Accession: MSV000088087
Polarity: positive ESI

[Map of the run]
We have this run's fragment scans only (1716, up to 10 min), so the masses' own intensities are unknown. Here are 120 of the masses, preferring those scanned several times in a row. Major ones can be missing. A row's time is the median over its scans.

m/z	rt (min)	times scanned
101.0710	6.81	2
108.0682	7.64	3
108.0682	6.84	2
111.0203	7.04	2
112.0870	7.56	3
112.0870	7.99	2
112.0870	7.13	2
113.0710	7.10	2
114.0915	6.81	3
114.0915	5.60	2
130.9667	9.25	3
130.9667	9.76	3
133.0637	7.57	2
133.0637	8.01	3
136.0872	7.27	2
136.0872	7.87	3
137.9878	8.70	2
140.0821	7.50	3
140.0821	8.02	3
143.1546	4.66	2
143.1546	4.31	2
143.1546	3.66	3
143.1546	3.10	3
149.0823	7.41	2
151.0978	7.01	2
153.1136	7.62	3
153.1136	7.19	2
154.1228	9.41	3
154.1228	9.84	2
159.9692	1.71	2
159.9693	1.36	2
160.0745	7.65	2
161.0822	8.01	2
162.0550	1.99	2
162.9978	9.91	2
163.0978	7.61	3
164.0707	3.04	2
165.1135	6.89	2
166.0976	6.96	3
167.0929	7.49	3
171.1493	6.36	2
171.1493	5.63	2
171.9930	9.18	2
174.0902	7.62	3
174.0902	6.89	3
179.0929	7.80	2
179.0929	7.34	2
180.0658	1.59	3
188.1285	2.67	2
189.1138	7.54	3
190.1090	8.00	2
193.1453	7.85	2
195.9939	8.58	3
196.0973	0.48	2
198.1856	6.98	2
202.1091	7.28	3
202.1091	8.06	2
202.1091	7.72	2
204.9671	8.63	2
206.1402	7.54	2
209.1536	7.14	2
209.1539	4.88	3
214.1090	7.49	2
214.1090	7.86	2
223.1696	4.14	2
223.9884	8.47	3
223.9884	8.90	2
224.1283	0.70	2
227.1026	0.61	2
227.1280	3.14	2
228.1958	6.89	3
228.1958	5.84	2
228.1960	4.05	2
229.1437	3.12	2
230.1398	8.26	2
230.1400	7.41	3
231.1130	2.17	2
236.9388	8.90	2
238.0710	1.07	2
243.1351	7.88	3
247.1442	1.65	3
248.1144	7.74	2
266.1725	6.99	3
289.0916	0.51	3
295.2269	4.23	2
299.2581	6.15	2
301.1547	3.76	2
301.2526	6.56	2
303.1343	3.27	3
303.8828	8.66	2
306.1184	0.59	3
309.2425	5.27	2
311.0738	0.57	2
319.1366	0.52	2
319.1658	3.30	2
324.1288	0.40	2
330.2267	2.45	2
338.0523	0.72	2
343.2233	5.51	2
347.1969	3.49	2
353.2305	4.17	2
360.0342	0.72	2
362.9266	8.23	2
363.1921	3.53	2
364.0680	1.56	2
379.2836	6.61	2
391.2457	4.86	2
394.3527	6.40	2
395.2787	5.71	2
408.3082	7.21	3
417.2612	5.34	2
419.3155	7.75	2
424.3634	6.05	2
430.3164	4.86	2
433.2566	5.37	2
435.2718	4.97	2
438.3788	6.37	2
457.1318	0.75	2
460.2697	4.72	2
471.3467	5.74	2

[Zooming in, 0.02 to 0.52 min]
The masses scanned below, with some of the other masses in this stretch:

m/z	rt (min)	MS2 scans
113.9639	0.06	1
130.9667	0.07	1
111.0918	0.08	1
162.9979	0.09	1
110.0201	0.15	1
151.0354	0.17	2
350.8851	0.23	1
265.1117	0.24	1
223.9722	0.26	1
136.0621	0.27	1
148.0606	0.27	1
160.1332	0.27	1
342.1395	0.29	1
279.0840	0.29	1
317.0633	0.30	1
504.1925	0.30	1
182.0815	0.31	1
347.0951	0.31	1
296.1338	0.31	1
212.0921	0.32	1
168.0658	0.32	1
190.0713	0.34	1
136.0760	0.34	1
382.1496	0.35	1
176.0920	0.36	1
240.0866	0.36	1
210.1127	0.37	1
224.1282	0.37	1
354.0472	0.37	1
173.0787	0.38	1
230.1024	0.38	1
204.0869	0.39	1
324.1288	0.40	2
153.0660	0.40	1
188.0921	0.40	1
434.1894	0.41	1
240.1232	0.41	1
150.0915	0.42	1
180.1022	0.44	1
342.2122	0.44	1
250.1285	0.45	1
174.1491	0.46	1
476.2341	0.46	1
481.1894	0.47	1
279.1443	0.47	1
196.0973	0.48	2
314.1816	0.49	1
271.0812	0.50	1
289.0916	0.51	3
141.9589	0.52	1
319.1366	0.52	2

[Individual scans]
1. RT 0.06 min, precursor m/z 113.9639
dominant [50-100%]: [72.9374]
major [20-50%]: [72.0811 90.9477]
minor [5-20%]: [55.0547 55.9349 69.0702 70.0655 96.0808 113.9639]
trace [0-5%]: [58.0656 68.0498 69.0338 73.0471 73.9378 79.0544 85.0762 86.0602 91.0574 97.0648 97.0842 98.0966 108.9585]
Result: Likely iron adduct ion: FeC2H4NO+. A better scan would help confirm this.

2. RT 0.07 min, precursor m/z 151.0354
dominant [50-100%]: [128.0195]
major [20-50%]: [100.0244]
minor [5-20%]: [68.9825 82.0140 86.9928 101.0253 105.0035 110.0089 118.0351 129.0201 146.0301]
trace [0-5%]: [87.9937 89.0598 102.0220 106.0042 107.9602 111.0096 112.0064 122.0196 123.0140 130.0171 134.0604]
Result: Likely magnesium adduct ion: MgC5H7N2O2+.

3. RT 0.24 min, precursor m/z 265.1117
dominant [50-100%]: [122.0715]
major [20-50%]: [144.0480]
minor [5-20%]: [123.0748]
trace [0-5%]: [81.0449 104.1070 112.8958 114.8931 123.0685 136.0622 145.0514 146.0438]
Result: [M]+ of Thiamine (C12H17N4OS); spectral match. C(O)Cc1sc[n+](Cc2cnc(C)[nH]c2=N)c1C. Class: Organoheterocyclic compounds / Diazines.
Fragment ions:
- 81.0449 C4H5N2+ (C8H12N2OS lost)
- 122.0715 C6H8N3+ (C6H9NOS lost)
- 144.0480 C6H10NOS+ (C6H7N3 lost)

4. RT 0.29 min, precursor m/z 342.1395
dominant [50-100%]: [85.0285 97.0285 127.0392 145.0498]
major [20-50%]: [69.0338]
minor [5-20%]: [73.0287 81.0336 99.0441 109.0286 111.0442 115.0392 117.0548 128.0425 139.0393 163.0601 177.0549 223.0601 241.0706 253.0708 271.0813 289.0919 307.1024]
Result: C12H24NO10+; most likely C12H20O10 as [M+NH4]+. No structure assigned.
Fragment ions:
- 69.0338 C4H5O+
- 73.0287 C3H5O2+
- 81.0336 C5H5O+
- 85.0285 C4H5O2+
- 97.0285 C5H5O2+
- 99.0441 C5H7O2+
- 109.0286 C6H5O2+
- 111.0442 C6H7O2+
- 115.0392 C5H7O3+
- 117.0548 C5H9O3+
- 127.0392 C6H7O3+
- 139.0393 C7H7O3+
- 145.0498 C6H9O4+ (C6H15NO6 lost)
- 163.0601 C6H11O5+ (C6H13NO5 lost)
- 177.0549 C10H9O3+
- 223.0601 C11H11O5+
- 241.0706 C11H13O6+
- 253.0708 C12H13O6+
- 271.0813 C12H15O7+
- 289.0919 C12H17O8+ (2 H2O + NH3 lost)
- 307.1024 C12H19O9+ (H2O + NH3 lost)

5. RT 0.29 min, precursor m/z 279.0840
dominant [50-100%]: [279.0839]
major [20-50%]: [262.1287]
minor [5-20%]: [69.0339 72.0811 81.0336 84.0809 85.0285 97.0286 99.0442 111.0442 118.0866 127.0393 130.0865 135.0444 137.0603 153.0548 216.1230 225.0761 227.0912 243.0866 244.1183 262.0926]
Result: Low-mass fragments fit 153.0548 C8H9O3+, 137.0603 C8H9O2+, 130.0865 C6H12NO2+, 127.0393 C6H7O3+, 118.0866 C5H12NO2+, 111.0442 C6H7O2+, 99.0442 C5H7O2+, 97.0286 C5H5O2+, 85.0285 C4H5O2+, 84.0809 C5H10N+, 81.0336 C5H5O+, 72.0811 C4H10N+, 69.0339 C4H5O+. Often a marker: 84.0809 (lysine or pipecolate immonium); isomers are possible.

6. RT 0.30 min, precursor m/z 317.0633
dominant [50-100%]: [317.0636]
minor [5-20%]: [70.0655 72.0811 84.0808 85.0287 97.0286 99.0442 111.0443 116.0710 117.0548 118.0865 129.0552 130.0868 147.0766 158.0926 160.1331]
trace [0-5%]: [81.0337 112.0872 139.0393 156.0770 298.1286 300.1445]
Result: Low-mass fragments fit 158.0926 C6H12N3O2+, 156.0770 C6H10N3O2+, 147.0766 C5H11N2O3+, 139.0393 C7H7O3+, 130.0868 C6H12NO2+, 129.0552 C6H9O3+, 118.0865 C5H12NO2+, 117.0548 C5H9O3+, 116.0710 C5H10NO2+, 112.0872 C5H10N3+, 111.0443 C6H7O2+, 99.0442 C5H7O2+, 97.0286 C5H5O2+, 85.0287 C4H5O2+, 84.0808 C5H10N+, 81.0337 C5H5O+, 72.0811 C4H10N+, 70.0655 C4H8N+. Often a marker: 84.0808 (lysine or pipecolate immonium), 70.0655 (proline immonium); isomers are possible.

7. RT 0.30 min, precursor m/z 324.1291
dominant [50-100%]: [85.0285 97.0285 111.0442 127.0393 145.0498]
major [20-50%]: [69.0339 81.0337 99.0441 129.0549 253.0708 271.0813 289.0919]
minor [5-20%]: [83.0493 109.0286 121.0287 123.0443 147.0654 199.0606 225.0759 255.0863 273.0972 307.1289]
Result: C12H22NO9+; most likely C12H18O9 as [M+NH4]+. No structure assigned.
Fragment ions:
- 69.0339 C4H5O+
- 81.0337 C5H5O+
- 83.0493 C5H7O+
- 85.0285 C4H5O2+
- 97.0285 C5H5O2+
- 99.0441 C5H7O2+
- 109.0286 C6H5O2+
- 111.0442 C6H7O2+
- 121.0287 C7H5O2+
- 123.0443 C7H7O2+
- 127.0393 C6H7O3+ (C6H15NO6 lost)
- 129.0549 C6H9O3+ (C6H13NO6 lost)
- 145.0498 C6H9O4+ (C6H13NO5 lost)
- 147.0654 C6H11O4+ (C6H11NO5 lost)
- 199.0606 C9H11O5+
- 225.0759 C11H13O5+
- 253.0708 C12H13O6+
- 271.0813 C12H15O7+ (2 H2O + NH3 lost)
- 289.0919 C12H17O8+ (H2O + NH3 lost)

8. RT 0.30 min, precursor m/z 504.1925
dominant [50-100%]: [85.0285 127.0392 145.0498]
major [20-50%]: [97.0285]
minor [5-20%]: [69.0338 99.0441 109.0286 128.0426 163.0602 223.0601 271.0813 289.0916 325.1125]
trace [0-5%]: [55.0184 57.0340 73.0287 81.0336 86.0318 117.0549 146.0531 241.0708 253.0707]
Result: C18H34NO15+; most likely C18H30O15 as [M+NH4]+. No structure assigned. Likely class: Organooxygen compounds.
Fragment ions:
- 69.0338 C4H5O+
- 81.0336 C5H5O+
- 85.0285 C4H5O2+
- 97.0285 C5H5O2+
- 99.0441 C5H7O2+
- 109.0286 C6H5O2+
- 127.0392 C6H7O3+
- 145.0498 C6H9O4+
- 163.0602 C6H11O5+
- 223.0601 C11H11O5+
- 253.0707 C12H13O6+
- 271.0813 C12H15O7+
- 325.1125 C12H21O10+ (C6H13NO5 lost)

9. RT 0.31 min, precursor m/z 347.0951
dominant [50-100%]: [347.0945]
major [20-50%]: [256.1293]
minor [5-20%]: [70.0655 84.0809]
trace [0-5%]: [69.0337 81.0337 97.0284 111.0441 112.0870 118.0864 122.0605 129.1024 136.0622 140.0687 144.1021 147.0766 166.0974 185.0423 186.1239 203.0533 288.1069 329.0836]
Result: Comes out with scan 4, and the two masses fit one molecule, C12H20O10, as [M+NH4]+ there and [M+Na]+ here. Without that clue: Low-mass fragments fit 166.0974 C8H12N3O+, 136.0622 C5H6N5+, 129.1024 C6H13N2O+, 118.0864 C5H12NO2+, 111.0441 C6H7O2+, 97.0284 C5H5O2+, 84.0809 C5H10N+, 70.0655 C4H8N+. Often a marker: 84.0809 (lysine or pipecolate immonium), 70.0655 (proline immonium); isomers are possible.

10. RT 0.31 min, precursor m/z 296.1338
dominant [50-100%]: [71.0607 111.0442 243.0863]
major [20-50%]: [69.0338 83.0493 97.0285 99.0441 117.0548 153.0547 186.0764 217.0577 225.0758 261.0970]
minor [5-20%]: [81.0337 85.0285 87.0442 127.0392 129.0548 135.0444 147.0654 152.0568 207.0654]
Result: Ion formula probably C11H22NO8+. Another ion of the same compound would help confirm this.
Fragment ions:
- 69.0338 C4H5O+
- 81.0337 C5H5O+
- 83.0493 C5H7O+
- 85.0285 C4H5O2+
- 87.0442 C4H7O2+
- 97.0285 C5H5O2+
- 99.0441 C5H7O2+ (C6H15NO6 lost)
- 111.0442 C6H7O2+
- 117.0548 C5H9O3+ (C6H13NO5 lost)
- 127.0392 C6H7O3+
- 129.0548 C6H9O3+ (C5H13NO5 lost)
- 135.0444 C8H7O2+
- 147.0654 C6H11O4+ (C5H11NO4 lost)
- 153.0547 C8H9O3+
- 186.0764 C8H12NO4+
- 207.0654 C11H11O4+
- 217.0577 C8H11NO6+•
- 225.0758 C11H13O5+
- 243.0863 C11H15O6+ (2 H2O + NH3 lost)
- 261.0970 C11H17O7+ (H2O + NH3 lost)

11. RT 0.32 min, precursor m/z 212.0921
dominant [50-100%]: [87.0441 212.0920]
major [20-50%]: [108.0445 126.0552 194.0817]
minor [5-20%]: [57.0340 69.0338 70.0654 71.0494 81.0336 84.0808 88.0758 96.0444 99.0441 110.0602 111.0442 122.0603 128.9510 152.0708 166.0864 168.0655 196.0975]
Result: The ion is C10H14NO4+.
Fragment ions:
- 57.0340 C3H5O+ (C7H9NO3 lost)
- 69.0338 C4H5O+ (C6H9NO3 lost)
- 70.0654 C4H8N+ (C6H6O4 lost)
- 71.0494 C4H7O+ (C6H7NO3 lost)
- 81.0336 C5H5O+ (C5H9NO3 lost)
- 84.0808 C5H10N+ (C5H4O4 lost)
- 87.0441 C4H7O2+ (C6H7NO2 lost)
- 88.0758 C4H10NO+ (C6H4O3 lost)
- 96.0444 C5H6NO+ (C5H8O3 lost)
- 99.0441 C5H7O2+ (C5H7NO2 lost)
- 108.0445 C6H6NO+ (C4H8O3 lost)
- 110.0602 C6H8NO+ (C4H6O3 lost)
- 111.0442 C6H7O2+ (C4H7NO2 lost)
- 122.0603 C7H8NO+ (C3H6O3 lost)
- 126.0552 C6H8NO2+ (C4H6O2 lost)
- 152.0708 C8H10NO2+ (C2H4O2 lost)
- 166.0864 C9H12NO2+ (CH2O2 lost)
- 168.0655 C8H10NO3+ (C2H4O lost)
- 194.0817 C10H12NO3+ (H2O lost)
- 212.0920 C10H14NO4+ (precursor)

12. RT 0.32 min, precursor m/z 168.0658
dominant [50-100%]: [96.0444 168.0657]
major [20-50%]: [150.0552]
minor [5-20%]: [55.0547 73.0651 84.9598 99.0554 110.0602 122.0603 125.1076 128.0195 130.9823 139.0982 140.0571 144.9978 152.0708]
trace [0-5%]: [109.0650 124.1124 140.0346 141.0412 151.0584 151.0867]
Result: C8H10NO3+; most likely C8H9NO3 as [M+H]+. No structure assigned.
Fragment ions:
- 55.0547 C4H7+ (C4H3NO3 lost)
- 96.0444 C5H6NO+ (C3H4O2 lost)
- 109.0650 C7H9O+ (CHNO2 lost)
- 110.0602 C6H8NO+ (C2H2O2 lost)
- 122.0603 C7H8NO+ (CH2O2 lost)
- 140.0346 C6H6NO3+ (C2H4 lost)
- 150.0552 C8H8NO2+ (H2O lost)
- 168.0657 C8H10NO3+ (precursor)

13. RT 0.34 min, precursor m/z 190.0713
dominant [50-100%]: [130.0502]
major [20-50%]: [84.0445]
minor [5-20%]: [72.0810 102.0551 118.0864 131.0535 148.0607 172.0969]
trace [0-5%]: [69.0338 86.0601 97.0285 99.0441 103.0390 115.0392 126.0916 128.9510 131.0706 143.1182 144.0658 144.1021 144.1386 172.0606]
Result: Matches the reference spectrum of N-acetyl-dl-glutamic acid. Formula C7H11NO5, ion [M+H]+, structure CC(=O)NC(CCC(=O)O)C(=O)O.
Fragment ions:
- 72.0810 C4H10N+ (C3H2O5 lost)
- 84.0445 C4H6NO+ (C3H6O4 lost)
- 86.0601 C4H8NO+ (C3H4O4 lost)
- 102.0551 C4H8NO2+ (C3H4O3 lost)
- 118.0864 C5H12NO2+ (C2O3 lost)
- 130.0502 C5H8NO3+ (C2H4O2 lost)
- 144.0658 C6H10NO3+ (CH2O2 lost)
- 148.0607 C5H10NO4+ (C2H2O lost)
- 172.0606 C7H10NO4+ (H2O lost)

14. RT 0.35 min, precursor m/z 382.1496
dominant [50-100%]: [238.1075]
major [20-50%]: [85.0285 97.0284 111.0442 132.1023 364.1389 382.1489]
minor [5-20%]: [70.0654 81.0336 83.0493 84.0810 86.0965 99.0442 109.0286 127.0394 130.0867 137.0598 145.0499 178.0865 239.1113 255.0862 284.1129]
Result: Ion formula probably C18H24NO8+.
Fragment ions:
- 70.0654 C4H8N+
- 81.0336 C5H5O+
- 83.0493 C5H7O+
- 84.0810 C5H10N+
- 85.0285 C4H5O2+
- 86.0965 C5H12N+
- 97.0284 C5H5O2+
- 99.0442 C5H7O2+
- 109.0286 C6H5O2+
- 111.0442 C6H7O2+
- 127.0394 C6H7O3+
- 130.0867 C6H12NO2+
- 132.1023 C6H14NO2+
- 137.0598 C8H9O2+
- 145.0499 C6H9O4+
- 178.0865 C10H12NO2+
- 238.1075 C12H16NO4+ (C6H8O4 lost)
- 255.0862 C12H15O6+ (C6H9NO2 lost)
- 284.1129 C13H18NO6+ (C5H6O2 lost)
- 364.1389 C18H22NO7+ (H2O lost)
- 382.1489 C18H24NO8+ (precursor)

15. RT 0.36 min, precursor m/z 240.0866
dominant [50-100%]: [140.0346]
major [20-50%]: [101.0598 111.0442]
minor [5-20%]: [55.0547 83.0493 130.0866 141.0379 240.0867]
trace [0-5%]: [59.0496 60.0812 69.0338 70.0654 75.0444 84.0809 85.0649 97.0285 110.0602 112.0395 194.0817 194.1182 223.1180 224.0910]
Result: C11H14NO5+; most likely C11H13NO5 as [M+H]+. No structure assigned. Likely class: Pyridines and derivatives.
Fragment ions:
- 55.0547 C4H7+ (C7H7NO5 lost)
- 83.0493 C5H7O+ (C6H7NO4 lost)
- 101.0598 C5H9O2+ (C6H5NO3 lost)
- 111.0442 C6H7O2+ (C5H7NO3 lost)
- 140.0346 C6H6NO3+ (C5H8O2 lost)
- 240.0867 C11H14NO5+ (precursor)

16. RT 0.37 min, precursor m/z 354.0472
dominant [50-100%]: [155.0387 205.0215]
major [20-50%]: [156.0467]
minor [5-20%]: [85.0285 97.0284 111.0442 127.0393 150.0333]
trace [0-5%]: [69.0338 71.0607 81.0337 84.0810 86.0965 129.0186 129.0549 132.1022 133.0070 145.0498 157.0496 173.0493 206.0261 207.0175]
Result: Tentatively Famotidine sulfoxide, NC(N)=Nc1nc(CS(=O)CCC(N)=NS(N)(=O)=O)cs1 (C8H15N7O3S3, [M+H]+).
Fragment ions:
- 71.0607 C3H7N2+
- 150.0333 C3H8N3O2S+
- 155.0387 C5H7N4S+ (C3H9N3O3S2 lost)
- 156.0467 C5H8N4S+•
- 205.0215 C5H9N4OS2+ (C3H7N3O2S lost)
Chance of each structure for C8H15N7O3S3 [M+H]+:
- Famotidine sulfoxide, NC(N)=Nc1nc(CS(=O)CCC(N)=NS(N)(=O)=O)cs1: 0.69
- not listed: 0.31

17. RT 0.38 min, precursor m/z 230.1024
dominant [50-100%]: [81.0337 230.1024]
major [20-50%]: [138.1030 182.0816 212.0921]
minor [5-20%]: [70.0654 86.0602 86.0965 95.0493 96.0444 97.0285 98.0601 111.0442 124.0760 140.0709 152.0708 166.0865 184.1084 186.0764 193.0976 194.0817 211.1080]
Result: The ion is C10H16NO5+.
Fragment ions:
- 70.0654 C4H8N+ (C6H8O5 lost)
- 81.0337 C5H5O+ (C5H11NO4 lost)
- 86.0602 C4H8NO+ (C6H8O4 lost)
- 86.0965 C5H12N+ (C5H4O5 lost)
- 95.0493 C6H7O+ (C4H9NO4 lost)
- 96.0444 C5H6NO+ (C5H10O4 lost)
- 97.0285 C5H5O2+ (C5H11NO3 lost)
- 98.0601 C5H8NO+ (C5H8O4 lost)
- 111.0442 C6H7O2+ (C4H9NO3 lost)
- 124.0760 C7H10NO+ (C3H6O4 lost)
- 140.0709 C7H10NO2+ (C3H6O3 lost)
- 152.0708 C8H10NO2+ (C2H6O3 lost)
- 166.0865 C9H12NO2+ (CH2O2 + H2O lost)
- 182.0816 C9H12NO3+ (CH4O2 lost)
- 186.0764 C8H12NO4+ (C2H4O lost)
- 194.0817 C10H12NO3+ (2 H2O lost)
- 212.0921 C10H14NO4+ (H2O lost)
- 230.1024 C10H16NO5+ (precursor)

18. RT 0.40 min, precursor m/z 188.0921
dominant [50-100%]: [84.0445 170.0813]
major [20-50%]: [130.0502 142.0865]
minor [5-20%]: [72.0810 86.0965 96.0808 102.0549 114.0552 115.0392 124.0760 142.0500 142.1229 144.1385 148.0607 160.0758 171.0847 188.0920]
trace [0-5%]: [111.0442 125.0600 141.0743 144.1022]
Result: The ion is C8H14NO4+. Likely class: Carboxylic acids and derivatives.
Fragment ions:
- 72.0810 C4H10N+ (C4H4O4 lost)
- 84.0445 C4H6NO+ (C4H8O3 lost)
- 86.0965 C5H12N+ (C3H2O4 lost)
- 96.0808 C6H10N+ (C2H4O4 lost)
- 102.0549 C4H8NO2+ (C4H6O2 lost)
- 114.0552 C5H8NO2+ (C3H6O2 lost)
- 115.0392 C5H7O3+ (C3H7NO lost)
- 124.0760 C7H10NO+ (CH2O2 + H2O lost)
- 125.0600 C7H9O2+ (CH5NO2 lost)
- 130.0502 C5H8NO3+ (C3H6O lost)
- 142.0500 C6H8NO3+ (C2H6O lost)
- 142.0865 C7H12NO2+ (CH2O2 lost)
- 148.0607 C5H10NO4+ (C3H4 lost)
- 170.0813 C8H12NO3+ (H2O lost)
- 188.0920 C8H14NO4+ (precursor)

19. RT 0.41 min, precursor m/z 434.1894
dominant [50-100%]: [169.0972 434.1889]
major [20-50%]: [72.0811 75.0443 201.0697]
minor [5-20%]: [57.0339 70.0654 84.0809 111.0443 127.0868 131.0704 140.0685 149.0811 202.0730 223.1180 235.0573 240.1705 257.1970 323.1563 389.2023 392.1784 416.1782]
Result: C17H32N5O4S2+; most likely C17H31N5O4S2 as [M+H]+. No structure assigned. A better scan would help confirm this.
Fragment ions:
- 57.0339 C3H5O+
- 70.0654 C4H8N+
- 72.0811 C4H10N+
- 75.0443 C3H7O2+
- 84.0809 C5H10N+
- 111.0443 C6H7O2+
- 127.0868 C6H11N2O+
- 131.0704 C6H11O3+
- 140.0685 C5H8N4O+•
- 149.0811 C6H13O4+
- 169.0972 C8H13N2O2+
- 223.1180 C10H23OS2+
- 240.1705 C12H22N3O2+ (C5H10N2O2S2 lost)
- 257.1970 C12H25N4O2+ (C5H7NO2S2 lost)
- 392.1784 C15H30N5O3S2+ (C2H2O lost)
- 416.1782 C17H30N5O3S2+ (H2O lost)
- 434.1889 C17H32N5O4S2+ (precursor)

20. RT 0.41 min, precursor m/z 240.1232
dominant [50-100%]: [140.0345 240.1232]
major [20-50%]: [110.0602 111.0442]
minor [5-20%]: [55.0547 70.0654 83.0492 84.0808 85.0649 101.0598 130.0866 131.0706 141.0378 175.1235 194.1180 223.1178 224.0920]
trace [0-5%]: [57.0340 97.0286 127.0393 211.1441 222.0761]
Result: [M+H]+ of C12H17NO4; a weak lead is O=C(O)C1(NCc2ccc(CO)o2)CCCC1 or something close to it.
Fragment ions:
- 55.0547 C4H7+ (C8H11NO4 lost)
- 57.0340 C3H5O+ (C9H13NO3 lost)
- 70.0654 C4H8N+ (C8H10O4 lost)
- 83.0492 C5H7O+ (C7H11NO3 lost)
- 84.0808 C5H10N+ (C7H8O4 lost)
- 85.0649 C5H9O+ (C7H9NO3 lost)
- 97.0286 C5H5O2+ (C7H13NO2 lost)
- 101.0598 C5H9O2+ (C7H9NO2 lost)
- 110.0602 C6H8NO+ (C6H10O3 lost)
- 111.0442 C6H7O2+ (C6H11NO2 lost)
- 127.0393 C6H7O3+ (C6H11NO lost)
- 130.0866 C6H12NO2+ (C6H6O2 lost)
- 131.0706 C6H11O3+ (C6H7NO lost)
- 140.0345 C6H6NO3+ (C6H12O lost)
- 194.1180 C11H16NO2+ (CH2O2 lost)
- 224.0920 C11H14NO4+ (CH4 lost)
- 240.1232 C12H18NO4+ (precursor)
Chance of each structure for C12H17NO4 [M+H]+:
- O=C(O)C1(NCc2ccc(CO)o2)CCCC1: 0.44
- not listed: 0.56

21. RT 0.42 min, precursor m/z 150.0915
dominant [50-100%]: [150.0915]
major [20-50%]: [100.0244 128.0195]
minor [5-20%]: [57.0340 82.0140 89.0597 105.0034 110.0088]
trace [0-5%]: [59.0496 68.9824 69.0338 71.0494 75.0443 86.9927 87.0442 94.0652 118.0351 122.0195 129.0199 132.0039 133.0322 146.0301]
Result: Ion formula probably C9H12NO+. Another ion of the same compound would help confirm this.

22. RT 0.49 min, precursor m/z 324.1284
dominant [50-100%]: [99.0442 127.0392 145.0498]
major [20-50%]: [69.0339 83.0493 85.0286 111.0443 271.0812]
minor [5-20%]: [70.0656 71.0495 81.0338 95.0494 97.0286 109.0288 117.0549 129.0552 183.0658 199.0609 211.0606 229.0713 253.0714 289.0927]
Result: C12H22NO9+; most likely C12H18O9 as [M+NH4]+. No structure assigned.
Fragment ions:
- 69.0339 C4H5O+
- 71.0495 C4H7O+
- 81.0338 C5H5O+
- 83.0493 C5H7O+
- 85.0286 C4H5O2+
- 95.0494 C6H7O+
- 97.0286 C5H5O2+
- 99.0442 C5H7O2+
- 109.0288 C6H5O2+
- 111.0443 C6H7O2+
- 117.0549 C5H9O3+
- 127.0392 C6H7O3+ (C6H15NO6 lost)
- 129.0552 C6H9O3+ (C6H13NO6 lost)
- 145.0498 C6H9O4+ (C6H13NO5 lost)
- 183.0658 C9H11O4+
- 199.0609 C9H11O5+
- 211.0606 C10H11O5+
- 229.0713 C10H13O6+
- 253.0714 C12H13O6+
- 271.0812 C12H15O7+ (2 H2O + NH3 lost)
- 289.0927 C12H17O8+ (H2O + NH3 lost)

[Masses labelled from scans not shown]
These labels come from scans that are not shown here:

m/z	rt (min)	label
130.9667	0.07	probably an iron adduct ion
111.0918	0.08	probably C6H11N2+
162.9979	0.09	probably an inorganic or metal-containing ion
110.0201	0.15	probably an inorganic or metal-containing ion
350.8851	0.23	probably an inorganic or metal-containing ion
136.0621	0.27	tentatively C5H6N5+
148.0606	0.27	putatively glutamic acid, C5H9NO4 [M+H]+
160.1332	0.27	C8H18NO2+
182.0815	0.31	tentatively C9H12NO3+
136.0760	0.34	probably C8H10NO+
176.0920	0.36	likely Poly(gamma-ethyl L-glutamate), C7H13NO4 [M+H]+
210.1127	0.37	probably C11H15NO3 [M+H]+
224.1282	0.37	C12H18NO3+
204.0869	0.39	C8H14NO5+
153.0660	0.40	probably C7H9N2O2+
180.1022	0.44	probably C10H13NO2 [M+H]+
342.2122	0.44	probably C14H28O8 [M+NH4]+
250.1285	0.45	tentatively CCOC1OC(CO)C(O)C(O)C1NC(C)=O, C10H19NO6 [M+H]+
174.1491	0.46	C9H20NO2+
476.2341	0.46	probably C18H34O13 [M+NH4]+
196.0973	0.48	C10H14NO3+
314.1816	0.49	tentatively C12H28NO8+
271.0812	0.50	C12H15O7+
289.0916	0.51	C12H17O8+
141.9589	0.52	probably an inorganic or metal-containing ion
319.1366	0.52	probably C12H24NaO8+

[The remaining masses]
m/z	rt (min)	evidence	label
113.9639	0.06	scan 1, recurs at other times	probably an iron adduct ion (perhaps background, or a peak's tail)
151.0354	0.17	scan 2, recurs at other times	probably a magnesium adduct ion (perhaps background, or a peak's tail)
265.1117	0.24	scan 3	putatively Thiamine, C12H17N4OS [M]+
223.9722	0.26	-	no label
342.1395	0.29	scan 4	probably C12H20O10 [M+NH4]+
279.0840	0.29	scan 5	no label
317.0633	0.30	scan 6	no label
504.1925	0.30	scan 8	probably C18H30O15 [M+NH4]+
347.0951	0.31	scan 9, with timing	probably [M+Na]+ of the molecule that gives 342.1395 (C12H20O10)
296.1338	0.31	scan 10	tentatively C11H22NO8+
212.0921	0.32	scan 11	C10H14NO4+
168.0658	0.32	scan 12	probably C8H9NO3 [M+H]+
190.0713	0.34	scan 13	putatively N-acetyl-dl-glutamic acid, C7H11NO5 [M+H]+
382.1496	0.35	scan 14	tentatively C18H24NO8+
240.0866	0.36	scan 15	probably C11H13NO5 [M+H]+
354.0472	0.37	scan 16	tentatively Famotidine sulfoxide, C8H15N7O3S3 [M+H]+
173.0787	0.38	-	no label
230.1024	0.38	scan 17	C10H16NO5+
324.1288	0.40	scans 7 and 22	probably C12H18O9 [M+NH4]+
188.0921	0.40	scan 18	C8H14NO4+
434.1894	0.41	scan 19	probably C17H31N5O4S2 [M+H]+
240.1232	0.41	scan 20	tentatively O=C(O)C1(NCc2ccc(CO)o2)CCCC1 or an isomer, C12H17NO4 [M+H]+
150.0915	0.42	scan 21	tentatively C9H12NO+
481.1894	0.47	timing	probably [M+Na]+ of the molecule that gives 476.2341 (C18H34O13)
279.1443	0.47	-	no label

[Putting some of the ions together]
- At 0.29 min, 2 masses probably come from one molecule, C12H20O10: 342.1395 [M+NH4]+ and 347.0951 [M+Na]+.
- At 0.46 min, 2 masses probably come from one molecule, C18H34O13: 476.2341 [M+NH4]+ and 481.1894 [M+Na]+.